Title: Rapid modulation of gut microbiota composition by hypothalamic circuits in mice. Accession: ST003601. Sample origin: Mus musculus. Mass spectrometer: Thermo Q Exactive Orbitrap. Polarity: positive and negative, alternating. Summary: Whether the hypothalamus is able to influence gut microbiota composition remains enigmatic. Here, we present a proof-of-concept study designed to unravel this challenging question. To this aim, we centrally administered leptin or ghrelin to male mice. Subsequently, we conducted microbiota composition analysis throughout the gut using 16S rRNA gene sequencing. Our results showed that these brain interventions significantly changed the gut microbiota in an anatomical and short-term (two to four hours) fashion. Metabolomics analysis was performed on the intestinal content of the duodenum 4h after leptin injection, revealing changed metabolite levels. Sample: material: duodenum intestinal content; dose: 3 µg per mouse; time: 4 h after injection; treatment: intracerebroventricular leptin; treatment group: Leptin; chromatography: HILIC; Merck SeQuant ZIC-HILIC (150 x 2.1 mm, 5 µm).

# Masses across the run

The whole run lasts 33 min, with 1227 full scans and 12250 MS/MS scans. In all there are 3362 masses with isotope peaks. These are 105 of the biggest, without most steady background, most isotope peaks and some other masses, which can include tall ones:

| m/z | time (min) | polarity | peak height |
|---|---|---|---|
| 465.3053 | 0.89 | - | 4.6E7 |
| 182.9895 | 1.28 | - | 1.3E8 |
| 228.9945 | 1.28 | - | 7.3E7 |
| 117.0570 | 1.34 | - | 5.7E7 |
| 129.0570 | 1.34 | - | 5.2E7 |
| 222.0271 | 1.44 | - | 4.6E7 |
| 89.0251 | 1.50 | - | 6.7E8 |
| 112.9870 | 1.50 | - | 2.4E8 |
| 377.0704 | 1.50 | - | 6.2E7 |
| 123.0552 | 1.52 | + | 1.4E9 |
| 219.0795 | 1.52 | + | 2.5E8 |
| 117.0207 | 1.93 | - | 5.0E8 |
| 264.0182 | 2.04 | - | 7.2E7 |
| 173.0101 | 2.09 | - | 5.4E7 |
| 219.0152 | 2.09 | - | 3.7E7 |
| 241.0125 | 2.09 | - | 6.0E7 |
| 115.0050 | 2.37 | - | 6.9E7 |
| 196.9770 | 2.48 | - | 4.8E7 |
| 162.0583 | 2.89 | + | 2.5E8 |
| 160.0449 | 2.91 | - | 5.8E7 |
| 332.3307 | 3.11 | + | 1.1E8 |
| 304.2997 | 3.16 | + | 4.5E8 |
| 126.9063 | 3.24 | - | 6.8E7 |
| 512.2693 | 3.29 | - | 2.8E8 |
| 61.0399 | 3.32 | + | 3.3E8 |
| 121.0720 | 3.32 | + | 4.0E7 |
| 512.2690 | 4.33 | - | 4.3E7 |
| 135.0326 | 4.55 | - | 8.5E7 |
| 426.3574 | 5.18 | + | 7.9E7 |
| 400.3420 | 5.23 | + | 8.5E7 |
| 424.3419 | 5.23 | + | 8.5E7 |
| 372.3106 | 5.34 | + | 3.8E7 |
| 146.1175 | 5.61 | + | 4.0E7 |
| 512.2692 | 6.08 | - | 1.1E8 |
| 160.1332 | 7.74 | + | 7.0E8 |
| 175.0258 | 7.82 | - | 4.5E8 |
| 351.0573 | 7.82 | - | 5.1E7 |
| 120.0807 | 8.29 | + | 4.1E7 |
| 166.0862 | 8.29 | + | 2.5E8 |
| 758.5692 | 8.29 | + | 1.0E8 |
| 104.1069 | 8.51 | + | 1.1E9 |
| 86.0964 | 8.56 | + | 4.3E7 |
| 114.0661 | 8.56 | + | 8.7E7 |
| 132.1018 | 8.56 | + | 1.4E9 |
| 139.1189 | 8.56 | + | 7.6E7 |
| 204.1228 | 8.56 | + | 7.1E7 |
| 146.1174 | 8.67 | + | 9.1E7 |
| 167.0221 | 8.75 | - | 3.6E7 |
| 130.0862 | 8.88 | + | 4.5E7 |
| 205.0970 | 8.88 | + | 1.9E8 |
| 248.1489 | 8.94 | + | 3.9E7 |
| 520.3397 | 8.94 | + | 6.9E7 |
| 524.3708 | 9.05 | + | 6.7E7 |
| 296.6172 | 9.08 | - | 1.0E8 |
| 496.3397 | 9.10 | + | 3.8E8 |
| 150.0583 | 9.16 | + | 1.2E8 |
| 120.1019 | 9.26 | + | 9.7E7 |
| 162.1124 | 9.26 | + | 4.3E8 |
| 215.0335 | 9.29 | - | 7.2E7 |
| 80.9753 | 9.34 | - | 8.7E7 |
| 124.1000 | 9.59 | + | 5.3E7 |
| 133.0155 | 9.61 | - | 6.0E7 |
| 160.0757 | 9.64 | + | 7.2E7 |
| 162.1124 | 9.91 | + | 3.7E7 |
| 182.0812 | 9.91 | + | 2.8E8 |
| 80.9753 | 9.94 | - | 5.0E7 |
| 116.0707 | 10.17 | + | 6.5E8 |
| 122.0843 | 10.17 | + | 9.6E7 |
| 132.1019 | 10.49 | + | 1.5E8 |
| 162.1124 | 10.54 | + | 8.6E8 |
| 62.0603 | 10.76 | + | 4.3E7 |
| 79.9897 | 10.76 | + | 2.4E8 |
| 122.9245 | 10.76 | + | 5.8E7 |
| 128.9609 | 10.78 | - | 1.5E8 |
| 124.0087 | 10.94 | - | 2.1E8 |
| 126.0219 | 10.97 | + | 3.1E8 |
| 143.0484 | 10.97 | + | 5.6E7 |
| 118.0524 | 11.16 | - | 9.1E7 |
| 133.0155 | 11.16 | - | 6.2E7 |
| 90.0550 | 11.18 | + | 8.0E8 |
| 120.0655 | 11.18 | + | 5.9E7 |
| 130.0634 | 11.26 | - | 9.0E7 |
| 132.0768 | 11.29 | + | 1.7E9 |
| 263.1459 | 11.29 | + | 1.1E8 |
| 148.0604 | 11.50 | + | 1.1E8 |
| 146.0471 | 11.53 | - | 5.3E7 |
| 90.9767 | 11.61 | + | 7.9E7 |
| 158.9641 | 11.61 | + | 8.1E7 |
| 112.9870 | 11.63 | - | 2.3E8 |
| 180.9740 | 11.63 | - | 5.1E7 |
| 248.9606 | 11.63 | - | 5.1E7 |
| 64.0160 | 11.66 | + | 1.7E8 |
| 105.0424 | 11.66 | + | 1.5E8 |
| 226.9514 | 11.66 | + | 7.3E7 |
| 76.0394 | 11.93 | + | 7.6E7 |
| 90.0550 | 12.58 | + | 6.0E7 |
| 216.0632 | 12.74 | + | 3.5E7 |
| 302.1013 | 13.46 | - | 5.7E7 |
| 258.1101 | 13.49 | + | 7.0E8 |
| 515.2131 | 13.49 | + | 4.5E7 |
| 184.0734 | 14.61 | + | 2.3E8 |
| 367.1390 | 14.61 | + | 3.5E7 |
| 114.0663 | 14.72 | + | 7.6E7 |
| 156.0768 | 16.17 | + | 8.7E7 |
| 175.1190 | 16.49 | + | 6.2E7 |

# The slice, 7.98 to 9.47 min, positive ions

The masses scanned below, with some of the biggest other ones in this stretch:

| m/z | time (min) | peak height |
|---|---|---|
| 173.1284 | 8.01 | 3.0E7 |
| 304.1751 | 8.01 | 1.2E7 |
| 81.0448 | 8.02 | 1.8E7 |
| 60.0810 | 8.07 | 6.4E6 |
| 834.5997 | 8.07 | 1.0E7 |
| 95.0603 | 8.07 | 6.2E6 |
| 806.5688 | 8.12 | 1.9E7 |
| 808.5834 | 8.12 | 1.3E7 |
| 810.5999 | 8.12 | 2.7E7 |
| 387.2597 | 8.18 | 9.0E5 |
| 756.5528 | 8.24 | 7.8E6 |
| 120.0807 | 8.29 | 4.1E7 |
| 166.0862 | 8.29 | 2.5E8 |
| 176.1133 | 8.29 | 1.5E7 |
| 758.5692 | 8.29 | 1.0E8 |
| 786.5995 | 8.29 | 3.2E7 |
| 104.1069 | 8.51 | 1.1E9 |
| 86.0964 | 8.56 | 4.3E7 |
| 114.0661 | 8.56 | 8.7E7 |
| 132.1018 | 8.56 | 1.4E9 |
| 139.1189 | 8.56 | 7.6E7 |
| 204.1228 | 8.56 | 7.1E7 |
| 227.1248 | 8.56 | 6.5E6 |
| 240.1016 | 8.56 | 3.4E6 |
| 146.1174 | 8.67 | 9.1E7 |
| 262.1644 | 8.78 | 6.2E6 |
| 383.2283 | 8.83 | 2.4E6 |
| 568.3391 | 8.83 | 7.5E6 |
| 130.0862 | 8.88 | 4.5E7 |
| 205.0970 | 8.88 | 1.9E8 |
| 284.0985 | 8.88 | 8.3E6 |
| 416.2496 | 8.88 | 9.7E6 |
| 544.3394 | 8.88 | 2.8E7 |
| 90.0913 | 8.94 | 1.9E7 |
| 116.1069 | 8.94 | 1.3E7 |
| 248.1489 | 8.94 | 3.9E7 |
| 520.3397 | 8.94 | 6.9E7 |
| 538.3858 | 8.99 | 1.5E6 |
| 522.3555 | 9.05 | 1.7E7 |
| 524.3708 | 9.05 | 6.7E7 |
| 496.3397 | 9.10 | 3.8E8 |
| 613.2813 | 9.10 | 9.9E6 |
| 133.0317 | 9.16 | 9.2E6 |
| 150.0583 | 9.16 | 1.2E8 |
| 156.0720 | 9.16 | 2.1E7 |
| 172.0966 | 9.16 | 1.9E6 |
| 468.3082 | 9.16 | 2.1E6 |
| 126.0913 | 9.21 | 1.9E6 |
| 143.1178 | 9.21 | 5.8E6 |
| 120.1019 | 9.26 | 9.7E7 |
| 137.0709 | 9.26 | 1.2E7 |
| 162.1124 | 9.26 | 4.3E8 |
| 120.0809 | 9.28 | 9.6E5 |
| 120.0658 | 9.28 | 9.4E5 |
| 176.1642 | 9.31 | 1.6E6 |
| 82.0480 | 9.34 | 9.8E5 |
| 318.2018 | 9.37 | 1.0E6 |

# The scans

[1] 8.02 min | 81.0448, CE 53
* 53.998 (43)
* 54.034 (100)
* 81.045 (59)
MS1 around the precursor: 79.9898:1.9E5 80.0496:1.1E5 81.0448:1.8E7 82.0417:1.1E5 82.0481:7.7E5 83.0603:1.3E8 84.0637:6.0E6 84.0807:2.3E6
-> C4H5N2+; most likely C4H4N2 as [M+H]+. No structure assigned.
Possible structures for C4H4N2 [M+H]+ (probability): Pyrimidine, c1cncnc1 37% | Pyrazine, c1cnccn1 17% | Pyridazine, c1ccnnc1 9% | other 37%
Assigned peaks: 54.034 = C3H4N+ (HCN lost) | 81.045 = C4H5N2+ precursor

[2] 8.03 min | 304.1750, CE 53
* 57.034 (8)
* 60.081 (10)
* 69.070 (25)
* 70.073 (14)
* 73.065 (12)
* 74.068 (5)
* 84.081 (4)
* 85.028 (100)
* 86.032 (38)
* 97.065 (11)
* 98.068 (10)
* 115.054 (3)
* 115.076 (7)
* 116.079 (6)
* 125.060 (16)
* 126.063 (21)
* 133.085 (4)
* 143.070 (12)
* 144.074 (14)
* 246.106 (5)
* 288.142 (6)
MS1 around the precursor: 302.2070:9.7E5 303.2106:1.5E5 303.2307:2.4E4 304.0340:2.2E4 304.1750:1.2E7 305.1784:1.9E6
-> Level 3: CAR 7:1;O2 | C14H25NO6 | [M+H]+.
Assigned peaks: 57.034 = C3H5O+ | 60.081 = C3H10N+ | 69.070 = C5H9+ | 73.065 = C4H9O+ | 85.028 = C4H5O2+ | 97.065 = C6H9O+ | 115.076 = C6H11O2+ | 125.060 = C7H9O2+ | 143.070 = C7H11O3+

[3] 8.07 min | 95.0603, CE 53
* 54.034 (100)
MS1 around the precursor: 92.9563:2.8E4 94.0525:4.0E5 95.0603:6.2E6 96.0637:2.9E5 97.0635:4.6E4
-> Ion formula C5H7N2+; adduct and structure open.
Assigned peaks: 54.034 = C3H4N+ (C2H3N lost)

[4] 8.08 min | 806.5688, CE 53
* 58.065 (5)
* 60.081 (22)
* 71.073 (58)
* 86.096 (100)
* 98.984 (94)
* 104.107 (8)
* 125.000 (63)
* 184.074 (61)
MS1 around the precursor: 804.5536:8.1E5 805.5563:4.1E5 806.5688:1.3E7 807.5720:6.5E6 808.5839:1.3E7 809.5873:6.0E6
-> PC 38:6, C46H80NO8P, [M+H]+; phosphatidylcholine by its class-specific fragments.
Assigned peaks: 58.065 = C3H8N+ | 60.081 = C3H10N+ | 86.096 = C5H12N+ | 98.984 = H4O4P+ | 104.107 = C5H14NO+ | 125.000 = C2H6O4P+ | 184.074 = C5H15NO4P+

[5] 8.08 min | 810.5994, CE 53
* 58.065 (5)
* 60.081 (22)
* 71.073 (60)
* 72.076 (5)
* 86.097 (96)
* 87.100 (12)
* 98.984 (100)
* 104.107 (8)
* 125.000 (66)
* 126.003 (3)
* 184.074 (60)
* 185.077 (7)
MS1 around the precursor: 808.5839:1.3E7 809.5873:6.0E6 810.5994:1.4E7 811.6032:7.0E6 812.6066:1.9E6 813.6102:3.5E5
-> Fragments are those of a phosphatidylcholine. Mass fits PC 38:4, C46H84NO8P, as [M+H]+.
Assigned peaks: 58.065 = C3H8N+ | 60.081 = C3H10N+ | 86.097 = C5H12N+ | 98.984 = H4O4P+ | 104.107 = C5H14NO+ | 125.000 = C2H6O4P+ | 184.074 = C5H15NO4P+

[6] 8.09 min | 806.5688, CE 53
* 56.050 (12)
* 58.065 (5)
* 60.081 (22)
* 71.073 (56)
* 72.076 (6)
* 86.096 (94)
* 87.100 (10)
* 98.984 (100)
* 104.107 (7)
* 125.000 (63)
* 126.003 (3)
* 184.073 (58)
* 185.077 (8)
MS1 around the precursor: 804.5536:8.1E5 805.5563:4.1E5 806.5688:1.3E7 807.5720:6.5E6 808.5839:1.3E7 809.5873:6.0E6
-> PC 38:6, C46H80NO8P, [M+H]+; phosphatidylcholine by its class-specific fragments. Sum composition; the individual chains are not resolved.
Assigned peaks: 56.050 = C3H6N+ | 58.065 = C3H8N+ | 60.081 = C3H10N+ | 86.096 = C5H12N+ | 98.984 = H4O4P+ | 104.107 = C5H14NO+ | 125.000 = C2H6O4P+ | 184.073 = C5H15NO4P+

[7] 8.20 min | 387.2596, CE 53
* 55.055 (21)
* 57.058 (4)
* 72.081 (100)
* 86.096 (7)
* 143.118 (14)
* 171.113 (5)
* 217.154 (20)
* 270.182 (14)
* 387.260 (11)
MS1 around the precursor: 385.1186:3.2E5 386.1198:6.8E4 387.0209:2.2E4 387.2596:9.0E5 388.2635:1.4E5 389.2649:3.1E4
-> C18H35N4O5+; most likely C18H34N4O5 as [M+H]+. No structure assigned.
Assigned peaks: 55.055 = C4H7+ | 72.081 = C4H10N+ | 86.096 = C5H12N+ | 143.118 = C7H15N2O+ | 171.113 = C8H15N2O2+ | 217.154 = C10H21N2O3+ | 270.182 = C13H24N3O3+ | 387.260 = C18H35N4O5+ precursor

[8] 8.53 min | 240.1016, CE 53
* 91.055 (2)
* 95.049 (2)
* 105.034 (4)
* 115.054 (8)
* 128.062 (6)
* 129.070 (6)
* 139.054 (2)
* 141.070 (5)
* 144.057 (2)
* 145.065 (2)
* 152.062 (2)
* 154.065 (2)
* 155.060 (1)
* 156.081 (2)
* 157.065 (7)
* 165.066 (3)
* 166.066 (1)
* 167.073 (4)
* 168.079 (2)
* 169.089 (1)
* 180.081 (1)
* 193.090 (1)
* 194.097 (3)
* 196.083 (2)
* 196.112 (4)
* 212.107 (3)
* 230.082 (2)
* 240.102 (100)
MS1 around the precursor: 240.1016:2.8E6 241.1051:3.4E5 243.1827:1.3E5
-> Ion formula C15H14NO2+; adduct and structure open.
Assigned peaks: 91.055 = C7H7+ | 95.049 = C6H7O+ | 105.034 = C7H5O+ | 115.054 = C9H7+ | 128.062 = C10H8+• | 129.070 = C10H9+ | 139.054 = C11H7+ | 141.070 = C11H9+ (C4H5NO2 lost) | 144.057 = C10H8O+• | 145.065 = C10H9O+ (C5H5NO lost) | 152.062 = C12H8+• | 154.065 = C11H8N+ (C4H6O2 lost) | 156.081 = C11H10N+ (C4H4O2 lost) | 157.065 = C11H9O+ (C4H5NO lost) | 166.066 = C12H8N+ (C3H6O2 lost) | 167.073 = C12H9N+• | 169.089 = C12H11N+• | 180.081 = C13H10N+ (C2H4O2 lost) | 193.090 = C14H11N+• | 194.097 = C14H12N+ (CH2O2 lost) | 196.112 = C14H14N+ (CO2 lost) | 212.107 = C14H14NO+ (CO lost) | 240.102 = C15H14NO2+ precursor

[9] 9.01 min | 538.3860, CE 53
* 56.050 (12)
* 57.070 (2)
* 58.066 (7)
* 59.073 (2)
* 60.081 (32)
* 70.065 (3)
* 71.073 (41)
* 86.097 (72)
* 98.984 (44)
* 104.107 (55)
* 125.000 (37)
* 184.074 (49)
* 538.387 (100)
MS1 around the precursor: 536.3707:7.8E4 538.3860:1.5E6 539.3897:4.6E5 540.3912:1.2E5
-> LPC 19:0, C27H56NO7P, [M+H]+; lysophosphatidylcholine by its class-specific fragments.
Assigned peaks: 56.050 = C3H6N+ | 58.066 = C3H8N+ | 60.081 = C3H10N+ | 86.097 = C5H12N+ | 98.984 = H4O4P+ | 104.107 = C5H14NO+ | 125.000 = C2H6O4P+ | 184.074 = C5H15NO4P+ | 538.387 = C27H57NO7P+ precursor

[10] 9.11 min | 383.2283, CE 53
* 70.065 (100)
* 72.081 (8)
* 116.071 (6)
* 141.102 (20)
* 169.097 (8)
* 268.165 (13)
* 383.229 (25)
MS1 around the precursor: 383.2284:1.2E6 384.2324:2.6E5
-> C18H31N4O5+; most likely C18H30N4O5 as [M+H]+. No structure assigned.
Possible structures for C18H30N4O5 [M+H]+ (probability): CC(N)C(=O)N1CCCC1C(=O)NC(C(=O)N1CCCC1C(=O)O)C(C)C (in silico) 20% | other 80%
Assigned peaks: 70.065 = C4H8N+ | 72.081 = C4H10N+ | 116.071 = C5H10NO2+ | 141.102 = C7H13N2O+ | 169.097 = C8H13N2O2+ | 268.165 = C13H22N3O3+ | 383.229 = C18H31N4O5+ precursor

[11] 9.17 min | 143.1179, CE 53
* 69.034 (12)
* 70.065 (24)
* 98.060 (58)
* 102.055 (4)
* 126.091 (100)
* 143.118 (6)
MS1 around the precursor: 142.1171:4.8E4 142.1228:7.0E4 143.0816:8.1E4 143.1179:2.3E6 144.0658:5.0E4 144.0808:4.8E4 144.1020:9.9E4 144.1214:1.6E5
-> Ion formula C7H15N2O+; adduct and structure open.
Assigned peaks: 69.034 = C4H5O+ (C3H10N2 lost) | 70.065 = C4H8N+ (C3H7NO lost) | 98.060 = C5H8NO+ (C2H7N lost) | 126.091 = C7H12NO+ (NH3 lost) | 143.118 = C7H15N2O+ precursor

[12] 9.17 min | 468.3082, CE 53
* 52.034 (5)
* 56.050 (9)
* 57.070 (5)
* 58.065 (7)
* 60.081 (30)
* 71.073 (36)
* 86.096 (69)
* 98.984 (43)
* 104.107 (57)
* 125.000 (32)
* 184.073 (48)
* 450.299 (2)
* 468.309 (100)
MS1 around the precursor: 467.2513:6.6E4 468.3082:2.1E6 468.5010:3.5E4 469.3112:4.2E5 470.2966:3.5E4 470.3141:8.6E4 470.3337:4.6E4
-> Lipid: LPC 14:0 (C22H46NO7P, [M+H]+).
Assigned peaks: 56.050 = C3H6N+ | 57.070 = C4H9+ | 58.065 = C3H8N+ | 60.081 = C3H10N+ | 86.096 = C5H12N+ | 98.984 = H4O4P+ | 104.107 = C5H14NO+ | 125.000 = C2H6O4P+ | 184.073 = C5H15NO4P+ | 468.309 = C22H47NO7P+ precursor

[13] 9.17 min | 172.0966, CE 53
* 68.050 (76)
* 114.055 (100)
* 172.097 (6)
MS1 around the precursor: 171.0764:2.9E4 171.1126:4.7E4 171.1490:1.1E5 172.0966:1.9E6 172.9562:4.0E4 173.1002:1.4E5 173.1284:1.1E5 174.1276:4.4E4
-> Ion formula C8H14NO3+; adduct and structure open. Class: Carboxylic acids and derivatives.
Assigned peaks: 68.050 = C4H6N+ | 114.055 = C5H8NO2+ (C3H6O lost) | 172.097 = C8H14NO3+ precursor

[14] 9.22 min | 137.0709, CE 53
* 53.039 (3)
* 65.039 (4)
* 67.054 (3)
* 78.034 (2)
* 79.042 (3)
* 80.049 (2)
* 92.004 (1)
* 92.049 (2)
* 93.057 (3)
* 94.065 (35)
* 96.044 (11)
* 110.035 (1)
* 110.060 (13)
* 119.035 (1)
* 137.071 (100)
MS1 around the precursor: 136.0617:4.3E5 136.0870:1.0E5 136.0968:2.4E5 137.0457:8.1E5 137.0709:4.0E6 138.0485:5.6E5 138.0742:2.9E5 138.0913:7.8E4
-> C7H9N2O, seen as [M]+. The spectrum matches 1-Methylnicotinamide, C[n+]1cccc(C(N)=O)c1 (MSI level 2).
Assigned peaks: 53.039 = C4H5+ (C3H4N2O lost) | 65.039 = C5H5+ (C2H4N2O lost) | 67.054 = C5H7+ (C2H2N2O lost) | 78.034 = C5H4N+ (C2H5NO lost) | 80.049 = C5H6N+ (C2H3NO lost) | 92.049 = C6H6N+ (CH3NO lost) | 94.065 = C6H8N+ (HNCO lost) | 96.044 = C5H6NO+ (C2H3N lost) | 110.060 = C6H8NO+ (HCN lost) | 137.071 = C7H9N2O+ precursor

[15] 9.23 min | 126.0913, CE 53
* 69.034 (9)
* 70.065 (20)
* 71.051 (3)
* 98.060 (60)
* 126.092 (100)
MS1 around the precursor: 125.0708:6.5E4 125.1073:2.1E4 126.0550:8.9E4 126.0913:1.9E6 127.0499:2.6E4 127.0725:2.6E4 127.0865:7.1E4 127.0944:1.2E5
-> Appears at about the same time as scan 11, whose fragments include this mass, so it may be a piece formed before the scan. From this scan alone: Ion formula C7H12NO+; adduct and structure open.
Possible structures (probability): 1-(3-hydroxypropyl)pyrrolidin-2-one, O=C1CCCN1CCCO as [M+H-H2O]+ 34% | 1-prop-2-enylpyrrolidin-2-one, C=CCN1CCCC1=O as [M+H]+ 3% | other 63%
Assigned peaks: 69.034 = C4H5O+ (C3H7N lost) | 70.065 = C4H8N+ (C3H4O lost) | 98.060 = C5H8NO+ (C2H4 lost) | 126.092 = C7H12NO+ precursor

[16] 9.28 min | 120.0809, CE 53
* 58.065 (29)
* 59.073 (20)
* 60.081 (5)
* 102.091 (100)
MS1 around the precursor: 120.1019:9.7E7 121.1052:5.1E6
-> Ion formula C8H10N+; adduct and structure open. Possibly formed in the source. The spectrum may be mixed.

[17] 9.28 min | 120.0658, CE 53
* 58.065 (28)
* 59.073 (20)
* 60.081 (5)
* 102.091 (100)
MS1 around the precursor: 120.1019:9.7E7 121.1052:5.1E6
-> C4H10NO3+; most likely C4H9NO3 as [M+H]+. No structure assigned. The spectrum may be mixed.

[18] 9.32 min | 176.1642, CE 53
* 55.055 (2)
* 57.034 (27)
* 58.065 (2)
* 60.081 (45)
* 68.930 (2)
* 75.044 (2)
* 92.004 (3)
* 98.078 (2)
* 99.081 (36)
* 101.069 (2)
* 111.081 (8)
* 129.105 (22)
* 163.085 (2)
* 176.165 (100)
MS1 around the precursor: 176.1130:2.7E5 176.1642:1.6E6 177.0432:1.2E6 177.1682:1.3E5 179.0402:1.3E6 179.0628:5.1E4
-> Ion formula probably C9H22NO2+.
Possible structures for C9H22NO2 [M]+ (probability): CCC(O)CC(O)C[N+](C)(C)C (in silico) 9% | 5,6-dihydroxyhexyl(trimethyl)azanium, C[N+](C)(C)CCCCC(O)CO 7% | Muscaridine, CC(O)C(O)CCC[N+](C)(C)C 4% | CCCC(O)C(O)C[N+](C)(C)C (in silico) 3% | other 77%
Assigned peaks: 55.055 = C4H7+ | 57.034 = C3H5O+ | 58.065 = C3H8N+ | 60.081 = C3H10N+ | 99.081 = C6H11O+ | 176.165 = C9H22NO2+ precursor

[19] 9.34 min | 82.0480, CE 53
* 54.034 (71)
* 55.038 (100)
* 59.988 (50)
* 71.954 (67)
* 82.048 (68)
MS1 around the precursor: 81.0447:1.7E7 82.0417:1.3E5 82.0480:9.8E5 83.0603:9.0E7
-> Ion formula C4H5N2+; adduct and structure open. The selected precursor is its M+1 isotope peak.

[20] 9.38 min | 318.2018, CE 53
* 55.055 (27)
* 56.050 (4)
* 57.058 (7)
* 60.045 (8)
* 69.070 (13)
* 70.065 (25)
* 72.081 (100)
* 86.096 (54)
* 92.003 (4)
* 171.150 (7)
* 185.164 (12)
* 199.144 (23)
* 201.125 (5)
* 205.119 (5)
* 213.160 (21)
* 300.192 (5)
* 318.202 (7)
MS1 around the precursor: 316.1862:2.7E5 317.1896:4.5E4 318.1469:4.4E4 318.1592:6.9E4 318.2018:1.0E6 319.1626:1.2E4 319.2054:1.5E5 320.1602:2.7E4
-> [M+H]+ of C14H27N3O5; a weak lead is Ile-Ser-Val, CCC(C)C(N)C(=O)NC(CO)C(=O)NC(C(=O)O)C(C)C or something close to it.
Assigned peaks: 55.055 = C4H7+ | 56.050 = C3H6N+ | 60.045 = C2H6NO+ | 69.070 = C5H9+ | 70.065 = C4H8N+ | 72.081 = C4H10N+ | 86.096 = C5H12N+ | 171.150 = C9H19N2O+ | 185.164 = C10H21N2O+ | 199.144 = C10H19N2O2+ | 205.119 = C8H17N2O4+ | 213.160 = C11H21N2O2+ | 300.192 = C14H26N3O4+ (H2O lost) | 318.202 = C14H28N3O5+ precursor

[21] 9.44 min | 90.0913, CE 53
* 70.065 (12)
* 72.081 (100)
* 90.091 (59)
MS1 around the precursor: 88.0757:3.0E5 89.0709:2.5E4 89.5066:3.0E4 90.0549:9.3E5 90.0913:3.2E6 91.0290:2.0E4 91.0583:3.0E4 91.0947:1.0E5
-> Likely Dimethylethanolamine, CN(C)CCO (C4H11NO, [M+H]+).
Possible structures for C4H11NO [M+H]+ (probability): Dimethylethanolamine, CN(C)CCO 77% | other 23%
Assigned peaks: 72.081 = C4H10N+ (H2O lost) | 90.091 = C4H12NO+ precursor

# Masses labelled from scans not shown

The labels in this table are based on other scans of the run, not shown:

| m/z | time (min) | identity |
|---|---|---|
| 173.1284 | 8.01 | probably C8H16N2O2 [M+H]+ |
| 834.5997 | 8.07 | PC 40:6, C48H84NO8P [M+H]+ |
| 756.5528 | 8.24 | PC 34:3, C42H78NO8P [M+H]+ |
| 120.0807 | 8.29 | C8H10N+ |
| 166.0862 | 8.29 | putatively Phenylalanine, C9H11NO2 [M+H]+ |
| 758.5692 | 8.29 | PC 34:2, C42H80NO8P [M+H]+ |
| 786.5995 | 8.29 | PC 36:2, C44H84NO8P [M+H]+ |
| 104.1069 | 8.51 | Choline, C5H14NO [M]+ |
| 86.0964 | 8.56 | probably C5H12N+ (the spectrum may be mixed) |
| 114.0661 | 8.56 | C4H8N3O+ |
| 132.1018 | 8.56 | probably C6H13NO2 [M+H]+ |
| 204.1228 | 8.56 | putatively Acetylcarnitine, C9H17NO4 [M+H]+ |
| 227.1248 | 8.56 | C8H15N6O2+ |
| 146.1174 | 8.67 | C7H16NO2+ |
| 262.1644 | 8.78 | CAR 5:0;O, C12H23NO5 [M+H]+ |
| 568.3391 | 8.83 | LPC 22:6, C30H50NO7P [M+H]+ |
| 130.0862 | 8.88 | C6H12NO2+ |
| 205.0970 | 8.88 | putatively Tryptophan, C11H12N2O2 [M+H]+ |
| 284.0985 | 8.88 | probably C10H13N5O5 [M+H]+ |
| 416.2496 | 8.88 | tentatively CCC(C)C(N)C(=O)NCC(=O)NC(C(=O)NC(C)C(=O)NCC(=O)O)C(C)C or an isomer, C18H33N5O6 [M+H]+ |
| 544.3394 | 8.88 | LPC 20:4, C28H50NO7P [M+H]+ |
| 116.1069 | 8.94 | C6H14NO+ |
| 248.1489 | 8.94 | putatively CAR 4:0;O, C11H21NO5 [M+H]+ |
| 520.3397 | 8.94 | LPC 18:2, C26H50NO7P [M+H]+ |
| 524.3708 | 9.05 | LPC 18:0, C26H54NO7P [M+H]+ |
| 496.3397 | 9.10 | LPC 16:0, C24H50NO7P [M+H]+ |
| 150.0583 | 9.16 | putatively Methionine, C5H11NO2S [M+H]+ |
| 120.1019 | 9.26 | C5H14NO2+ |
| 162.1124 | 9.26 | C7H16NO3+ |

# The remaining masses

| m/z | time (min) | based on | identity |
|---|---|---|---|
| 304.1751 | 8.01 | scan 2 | CAR 7:1;O2, C14H25NO6 [M+H]+ |
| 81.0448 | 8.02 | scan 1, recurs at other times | probably C4H4N2 [M+H]+ (perhaps background, or a peak's tail) |
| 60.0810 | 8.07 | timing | probably an in-source fragment of the molecule that gives 810.5999 (PC 38:4) |
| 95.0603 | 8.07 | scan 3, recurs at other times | C5H7N2+ (perhaps background, or a peak's tail) |
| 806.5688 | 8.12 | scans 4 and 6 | PC 38:6, C46H80NO8P [M+H]+ |
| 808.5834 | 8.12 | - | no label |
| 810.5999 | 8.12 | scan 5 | PC 38:4, C46H84NO8P [M+H]+ |
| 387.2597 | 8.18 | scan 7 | probably C18H34N4O5 [M+H]+ |
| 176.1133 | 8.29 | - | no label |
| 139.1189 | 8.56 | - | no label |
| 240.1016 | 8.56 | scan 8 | C15H14NO2+ |
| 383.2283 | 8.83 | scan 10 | probably C18H30N4O5 [M+H]+ |
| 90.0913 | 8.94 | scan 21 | likely Dimethylethanolamine, C4H11NO [M+H]+ |
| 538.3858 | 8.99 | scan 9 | LPC 19:0, C27H56NO7P [M+H]+ |
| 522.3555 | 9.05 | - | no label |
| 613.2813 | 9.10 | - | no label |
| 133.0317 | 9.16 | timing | probably [M+H-NH3]+ of the molecule that gives 150.0583 (putatively Methionine) |
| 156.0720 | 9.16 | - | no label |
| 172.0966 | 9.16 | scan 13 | C8H14NO3+ |
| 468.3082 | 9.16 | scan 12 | LPC 14:0, C22H46NO7P [M+H]+ |
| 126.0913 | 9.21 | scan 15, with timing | C7H12NO+, probably an in-source fragment of the molecule that gives 143.1178 (C7H15N2O+) |
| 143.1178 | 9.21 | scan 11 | C7H15N2O+ |
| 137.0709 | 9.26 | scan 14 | putatively 1-Methylnicotinamide, C7H9N2O [M]+ |
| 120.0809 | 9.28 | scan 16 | probably C8H10N+ (the spectrum may be mixed) |
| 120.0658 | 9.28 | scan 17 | probably C4H9NO3 [M+H]+ (the spectrum may be mixed) |
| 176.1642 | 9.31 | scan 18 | tentatively C9H22NO2+ |
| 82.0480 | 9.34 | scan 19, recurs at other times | perhaps an isotope peak of C4H5N2+ (perhaps background, or a peak's tail) |
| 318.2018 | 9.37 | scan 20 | tentatively Ile-Ser-Val or an isomer, C14H27N3O5 [M+H]+ |

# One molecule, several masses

- At 8.12 min, 2 masses probably come from one molecule, PC 38:4 (C46H84NO8P): 810.5999 [M+H]+ and 60.0810 fragment.
- At 9.16 min, 2 masses probably come from one molecule, putatively Methionine (C5H11NO2S): 150.0583 [M+H]+ and 133.0317 [M+H-NH3]+.